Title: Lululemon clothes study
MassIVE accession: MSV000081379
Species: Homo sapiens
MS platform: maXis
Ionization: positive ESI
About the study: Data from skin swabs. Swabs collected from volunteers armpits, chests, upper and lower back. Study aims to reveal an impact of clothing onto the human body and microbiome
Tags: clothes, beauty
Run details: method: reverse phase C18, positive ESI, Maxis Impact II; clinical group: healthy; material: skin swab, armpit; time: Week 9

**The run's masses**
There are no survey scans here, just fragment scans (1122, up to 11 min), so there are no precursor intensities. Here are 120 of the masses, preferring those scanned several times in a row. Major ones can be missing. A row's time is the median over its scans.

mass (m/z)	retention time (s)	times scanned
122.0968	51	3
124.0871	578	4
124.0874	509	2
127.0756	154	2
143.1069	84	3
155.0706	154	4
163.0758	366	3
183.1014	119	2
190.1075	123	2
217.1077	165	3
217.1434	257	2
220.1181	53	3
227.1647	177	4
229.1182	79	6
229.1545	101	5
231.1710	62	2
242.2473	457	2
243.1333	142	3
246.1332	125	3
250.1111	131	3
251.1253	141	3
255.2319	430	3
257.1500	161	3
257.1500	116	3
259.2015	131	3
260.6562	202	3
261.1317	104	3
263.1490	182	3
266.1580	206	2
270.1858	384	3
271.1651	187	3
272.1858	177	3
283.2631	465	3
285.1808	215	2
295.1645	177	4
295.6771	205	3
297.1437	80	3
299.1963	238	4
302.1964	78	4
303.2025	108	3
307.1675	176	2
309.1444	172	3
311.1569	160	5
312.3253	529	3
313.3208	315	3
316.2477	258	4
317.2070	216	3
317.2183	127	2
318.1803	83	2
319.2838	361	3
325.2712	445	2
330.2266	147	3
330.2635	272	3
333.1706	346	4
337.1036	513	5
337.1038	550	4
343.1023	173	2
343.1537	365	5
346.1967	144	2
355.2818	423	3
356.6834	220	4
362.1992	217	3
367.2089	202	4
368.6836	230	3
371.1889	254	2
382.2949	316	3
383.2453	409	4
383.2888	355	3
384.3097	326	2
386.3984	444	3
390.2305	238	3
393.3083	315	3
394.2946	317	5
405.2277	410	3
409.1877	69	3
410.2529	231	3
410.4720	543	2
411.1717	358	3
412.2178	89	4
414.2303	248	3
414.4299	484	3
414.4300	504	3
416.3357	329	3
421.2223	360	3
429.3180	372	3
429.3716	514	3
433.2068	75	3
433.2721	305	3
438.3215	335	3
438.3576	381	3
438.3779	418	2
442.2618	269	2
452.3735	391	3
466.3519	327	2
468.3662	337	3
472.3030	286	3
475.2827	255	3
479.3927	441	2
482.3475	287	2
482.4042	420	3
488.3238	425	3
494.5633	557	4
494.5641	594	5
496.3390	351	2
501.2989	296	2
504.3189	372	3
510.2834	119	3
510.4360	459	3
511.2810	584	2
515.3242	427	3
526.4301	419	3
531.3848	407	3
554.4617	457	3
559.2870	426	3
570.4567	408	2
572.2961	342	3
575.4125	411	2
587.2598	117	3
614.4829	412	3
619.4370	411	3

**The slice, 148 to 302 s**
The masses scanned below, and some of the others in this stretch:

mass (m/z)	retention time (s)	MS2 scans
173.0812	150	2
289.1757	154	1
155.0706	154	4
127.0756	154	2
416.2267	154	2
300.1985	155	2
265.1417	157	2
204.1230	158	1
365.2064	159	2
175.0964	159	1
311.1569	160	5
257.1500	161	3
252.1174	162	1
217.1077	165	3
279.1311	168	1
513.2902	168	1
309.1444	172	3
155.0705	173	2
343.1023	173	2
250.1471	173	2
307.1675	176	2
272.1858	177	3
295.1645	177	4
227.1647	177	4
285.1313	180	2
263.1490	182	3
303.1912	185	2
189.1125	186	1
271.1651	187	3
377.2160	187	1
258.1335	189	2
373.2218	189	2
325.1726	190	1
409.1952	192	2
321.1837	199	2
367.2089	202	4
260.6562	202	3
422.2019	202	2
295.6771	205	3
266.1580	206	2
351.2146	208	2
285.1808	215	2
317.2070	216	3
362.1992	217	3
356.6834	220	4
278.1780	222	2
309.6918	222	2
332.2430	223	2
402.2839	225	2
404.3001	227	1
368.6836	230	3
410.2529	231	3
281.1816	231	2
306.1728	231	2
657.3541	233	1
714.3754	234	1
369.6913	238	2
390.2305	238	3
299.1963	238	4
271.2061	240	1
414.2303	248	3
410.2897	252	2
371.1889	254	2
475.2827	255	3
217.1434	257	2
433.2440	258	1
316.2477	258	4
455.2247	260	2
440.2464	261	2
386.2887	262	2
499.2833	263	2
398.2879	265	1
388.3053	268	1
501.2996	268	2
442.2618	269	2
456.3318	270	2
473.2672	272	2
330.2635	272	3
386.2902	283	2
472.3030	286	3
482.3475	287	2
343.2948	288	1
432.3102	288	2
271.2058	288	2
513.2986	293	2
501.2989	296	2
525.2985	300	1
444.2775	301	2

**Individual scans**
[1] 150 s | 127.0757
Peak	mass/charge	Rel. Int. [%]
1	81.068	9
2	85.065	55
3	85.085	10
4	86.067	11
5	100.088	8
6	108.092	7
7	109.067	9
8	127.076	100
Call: The ion is C7H11O2+. (p = 1.00).
Peaks:
  127.076 = precursor
  109.067 = C7H9O+ (H2O lost)
  85.065 = C5H9O+ (C2H2O lost)
  81.068 = C6H9+ (CH2O2 lost)

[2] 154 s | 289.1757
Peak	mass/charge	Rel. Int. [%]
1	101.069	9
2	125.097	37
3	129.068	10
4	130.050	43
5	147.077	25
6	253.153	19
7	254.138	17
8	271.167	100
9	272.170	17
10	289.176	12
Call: Ion C13H25N2O5+, likely [M+H]+ of C13H24N2O5; structure open. (p = 0.95). Class: Carboxylic acids and derivatives.
Peaks:
  289.176 = precursor
  271.167 = C13H23N2O4+ (H2O lost)
  254.138 = C13H20NO4+ (H2O + NH3 lost)
  253.153 = C13H21N2O3+ (2 H2O lost)
  147.077 = C5H11N2O3+ (C8H14O2 lost)
  130.050 = C5H8NO3+ (C8H17NO2 lost)
  125.097 = C8H13O+ (C5H12N2O4 lost)
  101.069 = C4H9N2O+ (C9H16O4 lost)
Chance of each structure for C13H24N2O5 [M+H]+:
  5-amino-2-(3-hydroxyoctanoylamino)-5-oxopentanoic acid, CCCCCC(O)CC(=O)NC(CCC(N)=O)C(=O)O (in silico), p=17%
  CCCCC(C)(O)CC(=O)NC(CCC(N)=O)C(=O)O, p=6%
  none of these, p=77%

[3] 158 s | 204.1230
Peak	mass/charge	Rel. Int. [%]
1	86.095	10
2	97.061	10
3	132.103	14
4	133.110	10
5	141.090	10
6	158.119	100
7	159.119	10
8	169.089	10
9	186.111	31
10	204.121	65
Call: The ion is C9H18NO4+. (p = 0.92). Class: Carboxylic acids and derivatives.
Peaks:
  204.121 = precursor
  186.111 = C9H16NO3+ (H2O lost)
  158.119 = C8H16NO2+ (CH2O2 lost)
  141.090 = C8H13O2+ (CH5NO2 lost)
  132.103 = C6H14NO2+ (C3H4O2 lost)
  86.095 = C5H12N+ (C4H6O4 lost)

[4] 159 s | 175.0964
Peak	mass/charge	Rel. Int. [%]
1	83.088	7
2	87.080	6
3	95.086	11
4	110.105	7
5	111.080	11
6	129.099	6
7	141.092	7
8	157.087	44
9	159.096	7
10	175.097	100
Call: Ion C8H15O4+, likely [M+H]+ of C8H14O4; structure open. (p = 0.93).
Peaks:
  175.097 = precursor
  157.087 = C8H13O3+ (H2O lost)
  111.080 = C7H11O+ (CH2O2 + H2O lost)
  95.086 = C7H11+ (CH4O4 lost)
  87.080 = C5H11O+ (C3H4O3 lost)
Chance of each structure for C8H14O4 [M+H]+:
  Suberic acid, O=C(O)CCCCCCC(=O)O, p=25%
  3-hydroxy-5-(1-hydroxyethyl)-4,4-dimethyloxolan-2-one, CC(O)C1OC(=O)C(O)C1(C)C, p=4%
  none of these, p=71%

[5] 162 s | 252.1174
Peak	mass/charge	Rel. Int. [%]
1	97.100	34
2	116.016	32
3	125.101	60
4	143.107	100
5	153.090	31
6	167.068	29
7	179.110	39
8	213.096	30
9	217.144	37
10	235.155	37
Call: Fragments with one fitting formula: 97.100 C7H13+. Formula: undetermined. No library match.

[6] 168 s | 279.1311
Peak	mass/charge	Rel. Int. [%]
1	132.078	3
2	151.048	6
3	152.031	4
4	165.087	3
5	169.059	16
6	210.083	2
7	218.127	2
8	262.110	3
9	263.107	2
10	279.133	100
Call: Ion C12H20N2NaO4+, likely [M+Na]+ of C12H20N2O4; structure open. (p = 0.92). Class: Carboxylic acids and derivatives. This ion alone may not settle the call.
Peaks:
  279.133 = precursor
  152.031 = C5H7NNaO3+ (C7H13NO lost)
  151.048 = C5H8N2NaO2+ (C7H12O2 lost)
  132.078 = C7H11NNa+ (C5H9NO4 lost)

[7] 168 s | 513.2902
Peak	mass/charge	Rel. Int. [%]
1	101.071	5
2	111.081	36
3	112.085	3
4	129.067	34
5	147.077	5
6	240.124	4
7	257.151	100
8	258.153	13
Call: Elutes with scan 6, and the two masses fit one molecule, C12H20N2O4, as [M+Na]+ there and [2M+H]+ here. So this ion is probably C24H41N4O8+.
Peaks:
  147.077 = C5H11N2O3+
  129.067 = C5H9N2O2+
  111.081 = C7H11O+
  101.071 = C4H9N2O+

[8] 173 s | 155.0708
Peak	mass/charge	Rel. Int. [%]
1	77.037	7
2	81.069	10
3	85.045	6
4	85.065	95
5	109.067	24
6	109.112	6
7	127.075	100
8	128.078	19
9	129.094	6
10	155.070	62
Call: The ion is C8H11O3+. (p = 1.00).
Peaks:
  155.070 = precursor
  127.075 = C7H11O2+ (CO lost)
  109.067 = C7H9O+ (CH2O2 lost)
  85.065 = C5H9O+ (C3H2O2 lost)
  81.069 = C6H9+ (C2H2O3 lost)
  77.037 = C6H5+ (C2H6O3 lost)

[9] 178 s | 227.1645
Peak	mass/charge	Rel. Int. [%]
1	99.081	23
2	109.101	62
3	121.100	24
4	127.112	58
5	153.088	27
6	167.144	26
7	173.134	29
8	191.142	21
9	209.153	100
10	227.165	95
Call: The ion is C13H23O3+. (p = 0.95).
Peaks:
  227.165 = precursor
  209.153 = C13H21O2+ (H2O lost)
  191.142 = C13H19O+ (2 H2O lost)
  173.134 = C13H17+ (3 H2O lost)
  167.144 = C11H19O+ (C2H4O2 lost)
  127.112 = C8H15O+ (C5H8O2 lost)
  121.100 = C9H13+ (C4H10O3 lost)
  109.101 = C8H13+ (C5H10O3 lost)
  99.081 = C6H11O+ (C7H12O2 lost)

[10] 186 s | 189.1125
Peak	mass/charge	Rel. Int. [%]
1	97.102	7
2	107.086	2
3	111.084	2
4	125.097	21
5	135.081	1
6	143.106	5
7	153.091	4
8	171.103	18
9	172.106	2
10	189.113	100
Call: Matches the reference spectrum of Azelaic acid. Formula C9H16O4, ion [M+H]+, structure C(CCCCC(=O)O)CCC(=O)O.
Peaks:
  189.113 = precursor
  171.103 = C9H15O3+ (H2O lost)
  153.091 = C9H13O2+ (2 H2O lost)
  143.106 = C8H15O2+ (CH2O2 lost)
  135.081 = C9H11O+ (3 H2O lost)
  125.097 = C8H13O+ (CH2O2 + H2O lost)
  107.086 = C8H11+
  97.102 = C7H13+ (C2H4O4 lost)

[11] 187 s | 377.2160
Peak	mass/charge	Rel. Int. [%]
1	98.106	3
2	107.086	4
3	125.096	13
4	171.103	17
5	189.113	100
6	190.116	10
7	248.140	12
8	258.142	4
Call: Appears at about the same time as scan 10, and together they fit one molecule, C9H16O4, as [M+H]+ there and [2M+H]+ here. That would make the ion C18H33O8+.
Peaks:
  189.113 = C9H17O4+ (C9H16O4 lost)
  171.103 = C9H15O3+
  125.096 = C8H13O+

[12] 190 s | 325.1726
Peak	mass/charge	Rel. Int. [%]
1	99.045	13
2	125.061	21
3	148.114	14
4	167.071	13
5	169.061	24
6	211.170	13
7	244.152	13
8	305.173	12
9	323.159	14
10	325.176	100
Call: Ion C14H26N2NaO5+, likely [M+Na]+ of C14H26N2O5; structure open. (p = 0.93). Class: Carboxylic acids and derivatives. This ion alone may not settle the call.
Peaks:
  325.176 = precursor
  211.170 = C13H23O2+ (CH3N2NaO3 lost)
  167.071 = C9H11O3+
  125.061 = C7H9O2+
  99.045 = C5H7O2+

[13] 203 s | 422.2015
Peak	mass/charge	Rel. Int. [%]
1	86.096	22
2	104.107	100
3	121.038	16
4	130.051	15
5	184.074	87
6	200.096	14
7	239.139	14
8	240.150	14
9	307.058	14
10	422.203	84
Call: Fragments with one fitting formula: 104.107 C5H14NO+, 86.096 C5H12N+. Formula: undetermined. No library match.

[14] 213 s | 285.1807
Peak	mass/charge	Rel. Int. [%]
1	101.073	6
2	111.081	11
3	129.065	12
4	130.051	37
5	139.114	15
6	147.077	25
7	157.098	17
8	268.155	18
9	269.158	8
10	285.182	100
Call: The ion is C14H25N2O4+. (p = 1.00). Class: Carboxylic acids and derivatives.
Peaks:
  285.182 = precursor
  268.155 = C14H22NO4+ (NH3 lost)
  157.098 = C7H13N2O2+ (C7H12O2 lost)
  147.077 = C5H11N2O3+ (C9H14O lost)
  139.114 = C9H15O+ (C5H10N2O3 lost)
  130.051 = C5H8NO3+ (C9H17NO lost)
  129.065 = C5H9N2O2+ (C9H16O2 lost)
  111.081 = C7H11O+ (C7H14N2O3 lost)
  101.073 = C4H9N2O+ (C10H16O3 lost)

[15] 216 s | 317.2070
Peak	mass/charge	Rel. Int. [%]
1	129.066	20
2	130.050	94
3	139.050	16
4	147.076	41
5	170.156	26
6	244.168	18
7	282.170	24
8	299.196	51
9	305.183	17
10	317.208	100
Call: Ion C15H29N2O5+, likely [M+H]+ of C15H28N2O5; structure open. (p = 0.95). Class: Carboxylic acids and derivatives.
Peaks:
  317.208 = precursor
  299.196 = C15H27N2O4+ (H2O lost)
  282.170 = C15H24NO4+ (H2O + NH3 lost)
  147.076 = C5H11N2O3+ (C10H18O2 lost)
  139.050 = C6H7N2O2+
  130.050 = C5H8NO3+ (C10H21NO2 lost)
  129.066 = C5H9N2O2+ (C10H20O3 lost)
Chance of each structure for C15H28N2O5 [M+H]+:
  3-hydroxydecanoyl glutamine, CCCCCCCC(O)CC(=O)NC(CCC(N)=O)C(=O)O (in silico), p=5%
  CCCCCC(O)CCCC(=O)NC(CCC(N)=O)C(=O)O (in silico), p=3%
  none of these, p=92%

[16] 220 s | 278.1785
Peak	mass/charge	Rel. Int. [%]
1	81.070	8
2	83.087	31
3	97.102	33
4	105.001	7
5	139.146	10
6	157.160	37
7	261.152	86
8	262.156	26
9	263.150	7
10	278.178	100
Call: The ion is C13H28NO3S+. (p = 0.94). Class: Carboxylic acids and derivatives.
Peaks:
  278.178 = precursor
  261.152 = C13H25O3S+ (NH3 lost)
  157.160 = C10H21O+ (C3H7NO2S lost)
  105.001 = C3H5O2S+ (C10H23NO lost)
  97.102 = C7H13+ (C6H15NO3S lost)
  83.087 = C6H11+ (C7H17NO3S lost)
  81.070 = C6H9+

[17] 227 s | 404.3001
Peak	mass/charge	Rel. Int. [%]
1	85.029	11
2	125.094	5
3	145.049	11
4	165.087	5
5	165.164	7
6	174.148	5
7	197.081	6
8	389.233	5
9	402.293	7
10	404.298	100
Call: Lipid: CAR 14:0;O2 (C21H41NO6, [M+H]+). The places of the oxygens and of any double bond are not determined.
Peaks:
  404.298 = precursor
  197.081 = C10H13O4+
  174.148 = C9H20NO2+
  165.164 = C12H21+
  145.049 = C6H9O4+
  85.029 = C4H5O2+

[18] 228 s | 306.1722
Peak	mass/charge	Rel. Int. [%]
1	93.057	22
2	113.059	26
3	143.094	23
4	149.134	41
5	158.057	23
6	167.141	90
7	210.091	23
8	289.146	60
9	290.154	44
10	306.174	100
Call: Neutral losses: NH3 to 289.146. Fragments with one fitting formula: 149.134 C11H17+. Formula: undetermined. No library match.

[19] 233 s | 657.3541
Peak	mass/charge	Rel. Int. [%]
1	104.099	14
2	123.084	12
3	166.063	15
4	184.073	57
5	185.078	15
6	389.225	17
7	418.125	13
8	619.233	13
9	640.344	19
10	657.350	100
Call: Formula: undetermined. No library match.

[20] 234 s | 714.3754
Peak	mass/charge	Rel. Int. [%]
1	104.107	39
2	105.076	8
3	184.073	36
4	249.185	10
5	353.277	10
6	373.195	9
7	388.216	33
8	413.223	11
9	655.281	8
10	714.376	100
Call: C34H49FN9O7+ fits the precursor's mass; [M+H]+ of C34H48FN9O7. Structure not assigned.
Peaks:
  714.376 = precursor
  104.107 = C5H14NO+

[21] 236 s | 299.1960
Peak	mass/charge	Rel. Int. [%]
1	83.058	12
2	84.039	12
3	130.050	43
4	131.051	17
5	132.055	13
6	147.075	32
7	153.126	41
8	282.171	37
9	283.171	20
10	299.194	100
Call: The ion is C15H27N2O4+. (p = 0.93).
Peaks:
  299.194 = precursor
  282.171 = C15H24NO4+ (NH3 lost)
  153.126 = C10H17O+ (C5H10N2O3 lost)
  147.075 = C5H11N2O3+ (C10H16O lost)
  130.050 = C5H8NO3+ (C10H19NO lost)

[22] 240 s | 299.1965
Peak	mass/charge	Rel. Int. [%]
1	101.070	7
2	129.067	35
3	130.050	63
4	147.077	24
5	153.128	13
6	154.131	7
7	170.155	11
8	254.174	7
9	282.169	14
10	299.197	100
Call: Ion C15H27N2O4+, likely [M+H]+ of C15H26N2O4; structure open. (p = 0.90). Class: Carboxylic acids and derivatives.
Peaks:
  299.197 = precursor
  282.169 = C15H24NO4+ (NH3 lost)
  254.174 = C14H24NO3+ (CH3NO lost)
  170.155 = C10H20NO+ (C5H7NO3 lost)
  153.128 = C10H17O+ (C5H10N2O3 lost)
  147.077 = C5H11N2O3+ (C10H16O lost)
  130.050 = C5H8NO3+ (C10H19NO lost)
  129.067 = C5H9N2O2+ (C10H18O2 lost)
  101.070 = C4H9N2O+ (C11H18O3 lost)

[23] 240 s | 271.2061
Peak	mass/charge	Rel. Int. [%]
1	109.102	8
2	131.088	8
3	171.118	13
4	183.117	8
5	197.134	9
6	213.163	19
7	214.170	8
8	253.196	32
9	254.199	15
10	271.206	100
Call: The ion is C19H27O+. (p = 0.99). Class: Steroids and steroid derivatives.
Peaks:
  271.206 = precursor
  253.196 = C19H25+ (H2O lost)
  213.163 = C16H21+ (C3H6O lost)
  197.134 = C15H17+ (C4H10O lost)
  183.117 = C14H15+ (C5H12O lost)
  171.118 = C13H15+ (C6H12O lost)
  109.102 = C8H13+ (C11H14O lost)

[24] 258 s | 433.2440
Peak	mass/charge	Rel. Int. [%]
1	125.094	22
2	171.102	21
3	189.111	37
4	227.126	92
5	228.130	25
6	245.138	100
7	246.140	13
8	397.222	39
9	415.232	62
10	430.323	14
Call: Ion formula probably C21H37O9+.
Peaks:
  415.232 = C21H35O8+ (H2O lost)
  397.222 = C21H33O7+ (2 H2O lost)
  245.138 = C12H21O5+ (C9H16O4 lost)
  227.126 = C12H19O4+
  189.111 = C9H17O4+
  171.102 = C9H15O3+
  125.094 = C8H13O+

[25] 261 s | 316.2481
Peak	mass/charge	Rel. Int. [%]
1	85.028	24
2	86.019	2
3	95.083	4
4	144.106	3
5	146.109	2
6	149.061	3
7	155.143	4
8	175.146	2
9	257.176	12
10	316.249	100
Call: The ion is C17H34NO4+. (p = 0.99). Class: Fatty Acyls.
Peaks:
  316.249 = precursor
  257.176 = C14H25O4+ (C3H9N lost)
  155.143 = C10H19O+ (C7H15NO3 lost)
  149.061 = C9H9O2+
  85.028 = C4H5O2+

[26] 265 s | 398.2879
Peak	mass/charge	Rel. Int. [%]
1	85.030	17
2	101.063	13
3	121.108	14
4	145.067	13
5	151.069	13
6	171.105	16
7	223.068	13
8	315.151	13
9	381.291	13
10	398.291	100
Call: acylcarnitine; CAR 15:2;O; C22H39NO5; [M+H]+. Only the carbons, unsaturation and extra oxygens of the chain are known.
Peaks:
  398.291 = precursor
  145.067 = C10H9O+
  85.030 = C4H5O2+

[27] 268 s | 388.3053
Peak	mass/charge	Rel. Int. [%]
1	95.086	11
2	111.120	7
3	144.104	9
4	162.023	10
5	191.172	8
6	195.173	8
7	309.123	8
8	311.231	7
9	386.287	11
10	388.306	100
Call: Lipid: CAR 14:0;O (C21H41NO5, [M+H]+). The places of the oxygens and of any double bond are not determined.
Peaks:
  388.306 = precursor
  195.173 = C13H23O+ (C8H19NO4 lost)
  144.104 = C7H14NO2+
  95.086 = C7H11+

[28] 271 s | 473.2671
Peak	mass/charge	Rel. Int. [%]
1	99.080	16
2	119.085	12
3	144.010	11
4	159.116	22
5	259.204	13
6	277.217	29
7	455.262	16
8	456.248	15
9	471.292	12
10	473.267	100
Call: Formula: undetermined. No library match.

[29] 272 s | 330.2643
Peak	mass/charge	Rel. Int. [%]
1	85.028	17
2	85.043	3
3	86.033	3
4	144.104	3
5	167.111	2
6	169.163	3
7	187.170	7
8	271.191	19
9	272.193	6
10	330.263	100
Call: Level 3: CAR 11:0 | C18H35NO4 | [M+H]+.
Peaks:
  330.263 = precursor
  271.191 = C15H27O4+ (C3H9N lost)
  187.170 = C11H23O2+ (C7H13NO2 lost)
  85.028 = C4H5O2+

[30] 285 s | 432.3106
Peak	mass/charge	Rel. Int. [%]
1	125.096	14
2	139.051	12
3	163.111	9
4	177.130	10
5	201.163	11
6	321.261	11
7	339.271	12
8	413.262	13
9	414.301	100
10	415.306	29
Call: The ion is C26H42NO4+. (p = 0.99).
Peaks:
  414.301 = C26H40NO3+ (H2O lost)
  339.271 = C24H35O+ (C2H7NO3 lost)
  321.261 = C24H33+
  201.163 = C15H21+
  163.111 = C11H15O+
  125.096 = C8H13O+

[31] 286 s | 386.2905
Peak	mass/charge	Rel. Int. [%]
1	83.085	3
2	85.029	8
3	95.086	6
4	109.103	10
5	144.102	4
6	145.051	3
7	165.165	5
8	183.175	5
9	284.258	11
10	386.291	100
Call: Fragments are those of a acylcarnitine. Mass fits CAR 14:1;O, C21H39NO5, as [M+H]+.
Peaks:
  386.291 = precursor
  284.258 = C17H34NO2+ (C4H6O3 lost)
  183.175 = C12H23O+
  165.165 = C12H21+
  145.051 = C6H9O4+
  144.102 = C7H14NO2+
  109.103 = C8H13+
  95.086 = C7H11+
  85.029 = C4H5O2+
  83.085 = C6H11+

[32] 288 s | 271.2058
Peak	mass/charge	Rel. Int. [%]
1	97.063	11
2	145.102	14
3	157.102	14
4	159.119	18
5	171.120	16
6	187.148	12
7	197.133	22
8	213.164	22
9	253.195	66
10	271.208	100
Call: The ion is C19H27O+. (p = 0.98).
Peaks:
  271.208 = precursor
  253.195 = C19H25+ (H2O lost)
  213.164 = C16H21+ (C3H6O lost)
  197.133 = C15H17+ (C4H10O lost)
  187.148 = C14H19+ (C5H8O lost)
  157.102 = C12H13+ (C7H14O lost)
  145.102 = C11H13+ (C8H14O lost)

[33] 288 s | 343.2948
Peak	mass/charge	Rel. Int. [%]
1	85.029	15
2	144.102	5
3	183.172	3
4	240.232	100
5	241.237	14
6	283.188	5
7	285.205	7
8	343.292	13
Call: [M]+ of C19H39N2O3: Lauramidopropyl betaine, CCCCCCCCCCCC(=O)NCCC[N+](C)(C)CC(=O)[O-], or an isomer much like it. (p = 0.93). Class: Carboxylic acids and derivatives.
Peaks:
  343.292 = precursor
  240.232 = C15H30NO+ (C4H9NO2 lost)
  144.102 = C7H14NO2+ (C12H25NO lost)
  85.029 = C4H5O2+

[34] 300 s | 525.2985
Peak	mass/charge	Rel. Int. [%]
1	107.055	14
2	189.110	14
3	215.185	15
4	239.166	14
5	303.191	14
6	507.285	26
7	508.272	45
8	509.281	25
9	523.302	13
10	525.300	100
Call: Neutral losses: NH3 to 508.272, H2O to 507.285. Formula: undetermined. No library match.

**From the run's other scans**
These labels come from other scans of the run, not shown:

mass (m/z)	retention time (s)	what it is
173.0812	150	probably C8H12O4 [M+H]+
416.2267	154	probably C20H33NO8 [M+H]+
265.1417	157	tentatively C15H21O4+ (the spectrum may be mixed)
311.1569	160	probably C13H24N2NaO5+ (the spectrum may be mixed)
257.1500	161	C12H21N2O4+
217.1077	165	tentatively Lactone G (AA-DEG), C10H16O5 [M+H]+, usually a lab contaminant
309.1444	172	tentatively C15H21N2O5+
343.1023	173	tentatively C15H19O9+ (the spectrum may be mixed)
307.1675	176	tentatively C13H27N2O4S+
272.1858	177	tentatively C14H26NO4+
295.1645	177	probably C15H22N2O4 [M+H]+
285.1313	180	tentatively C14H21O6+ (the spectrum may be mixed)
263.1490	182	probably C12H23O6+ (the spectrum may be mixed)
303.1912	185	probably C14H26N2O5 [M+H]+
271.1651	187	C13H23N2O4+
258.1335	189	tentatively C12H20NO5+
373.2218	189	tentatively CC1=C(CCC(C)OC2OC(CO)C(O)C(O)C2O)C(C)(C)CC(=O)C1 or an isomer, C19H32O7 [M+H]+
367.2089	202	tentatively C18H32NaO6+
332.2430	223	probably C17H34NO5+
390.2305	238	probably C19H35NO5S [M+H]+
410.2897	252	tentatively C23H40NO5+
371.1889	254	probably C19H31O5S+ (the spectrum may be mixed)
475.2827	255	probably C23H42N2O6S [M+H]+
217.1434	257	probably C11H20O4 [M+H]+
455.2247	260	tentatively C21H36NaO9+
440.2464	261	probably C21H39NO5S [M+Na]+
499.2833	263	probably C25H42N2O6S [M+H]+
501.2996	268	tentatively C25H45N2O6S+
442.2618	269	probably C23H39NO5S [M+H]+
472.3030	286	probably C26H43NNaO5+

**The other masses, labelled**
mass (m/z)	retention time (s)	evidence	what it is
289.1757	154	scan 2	probably C13H24N2O5 [M+H]+
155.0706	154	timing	probably [M+H-H2O]+ of the molecule that gives 173.0812 (C8H12O4)
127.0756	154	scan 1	C7H11O2+
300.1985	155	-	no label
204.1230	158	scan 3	C9H18NO4+
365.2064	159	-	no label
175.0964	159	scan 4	probably C8H14O4 [M+H]+
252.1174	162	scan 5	no label
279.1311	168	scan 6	probably C12H20N2O4 [M+Na]+
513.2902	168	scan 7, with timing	probably [2M+H]+ of the molecule that gives 279.1311 (C12H20N2O4)
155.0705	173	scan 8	C8H11O3+
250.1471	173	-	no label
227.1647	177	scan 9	C13H23O3+
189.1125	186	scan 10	putatively Azelaic acid, C9H16O4 [M+H]+
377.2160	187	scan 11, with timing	probably [2M+H]+ of the molecule that gives 189.1125 (putatively Azelaic acid)
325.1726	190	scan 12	probably C14H26N2O5 [M+Na]+
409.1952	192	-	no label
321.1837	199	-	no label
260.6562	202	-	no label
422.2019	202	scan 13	no label
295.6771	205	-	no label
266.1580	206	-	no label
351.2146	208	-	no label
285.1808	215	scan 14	C14H25N2O4+
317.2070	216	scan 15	probably C15H28N2O5 [M+H]+
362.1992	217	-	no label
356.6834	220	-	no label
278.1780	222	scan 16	C13H28NO3S+
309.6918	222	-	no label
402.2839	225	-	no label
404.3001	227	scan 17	CAR 14:0;O2, C21H41NO6 [M+H]+
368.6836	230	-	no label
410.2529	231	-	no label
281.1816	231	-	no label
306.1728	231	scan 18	no label
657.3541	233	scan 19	no label
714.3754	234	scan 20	probably C34H48FN9O7 [M+H]+
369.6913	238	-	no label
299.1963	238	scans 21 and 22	probably C15H26N2O4 [M+H]+
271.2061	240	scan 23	C19H27O+
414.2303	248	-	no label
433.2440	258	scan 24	tentatively C21H37O9+
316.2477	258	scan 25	C17H34NO4+
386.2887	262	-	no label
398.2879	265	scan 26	CAR 15:2;O, C22H39NO5 [M+H]+
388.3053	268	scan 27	CAR 14:0;O, C21H41NO5 [M+H]+
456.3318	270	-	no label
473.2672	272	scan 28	no label
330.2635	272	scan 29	CAR 11:0, C18H35NO4 [M+H]+
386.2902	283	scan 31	CAR 14:1;O, C21H39NO5 [M+H]+
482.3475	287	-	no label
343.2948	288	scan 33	Lauramidopropyl betaine or an isomer, C19H39N2O3 [M]+, usually a lab contaminant
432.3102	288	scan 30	C26H42NO4+
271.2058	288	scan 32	C19H27O+
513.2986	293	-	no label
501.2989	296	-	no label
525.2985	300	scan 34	no label
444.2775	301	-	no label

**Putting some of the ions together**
- At 150 s, 2 masses probably come from one molecule, C8H12O4: 173.0812 [M+H]+ and 155.0706 [M+H-H2O]+.
- At 168 s, 2 masses probably come from one molecule, C12H20N2O4: 279.1311 [M+Na]+ and 513.2902 [2M+H]+.
- At 186 s, 2 masses probably come from one molecule, putatively Azelaic acid (C9H16O4): 189.1125 [M+H]+ and 377.2160 [2M+H]+.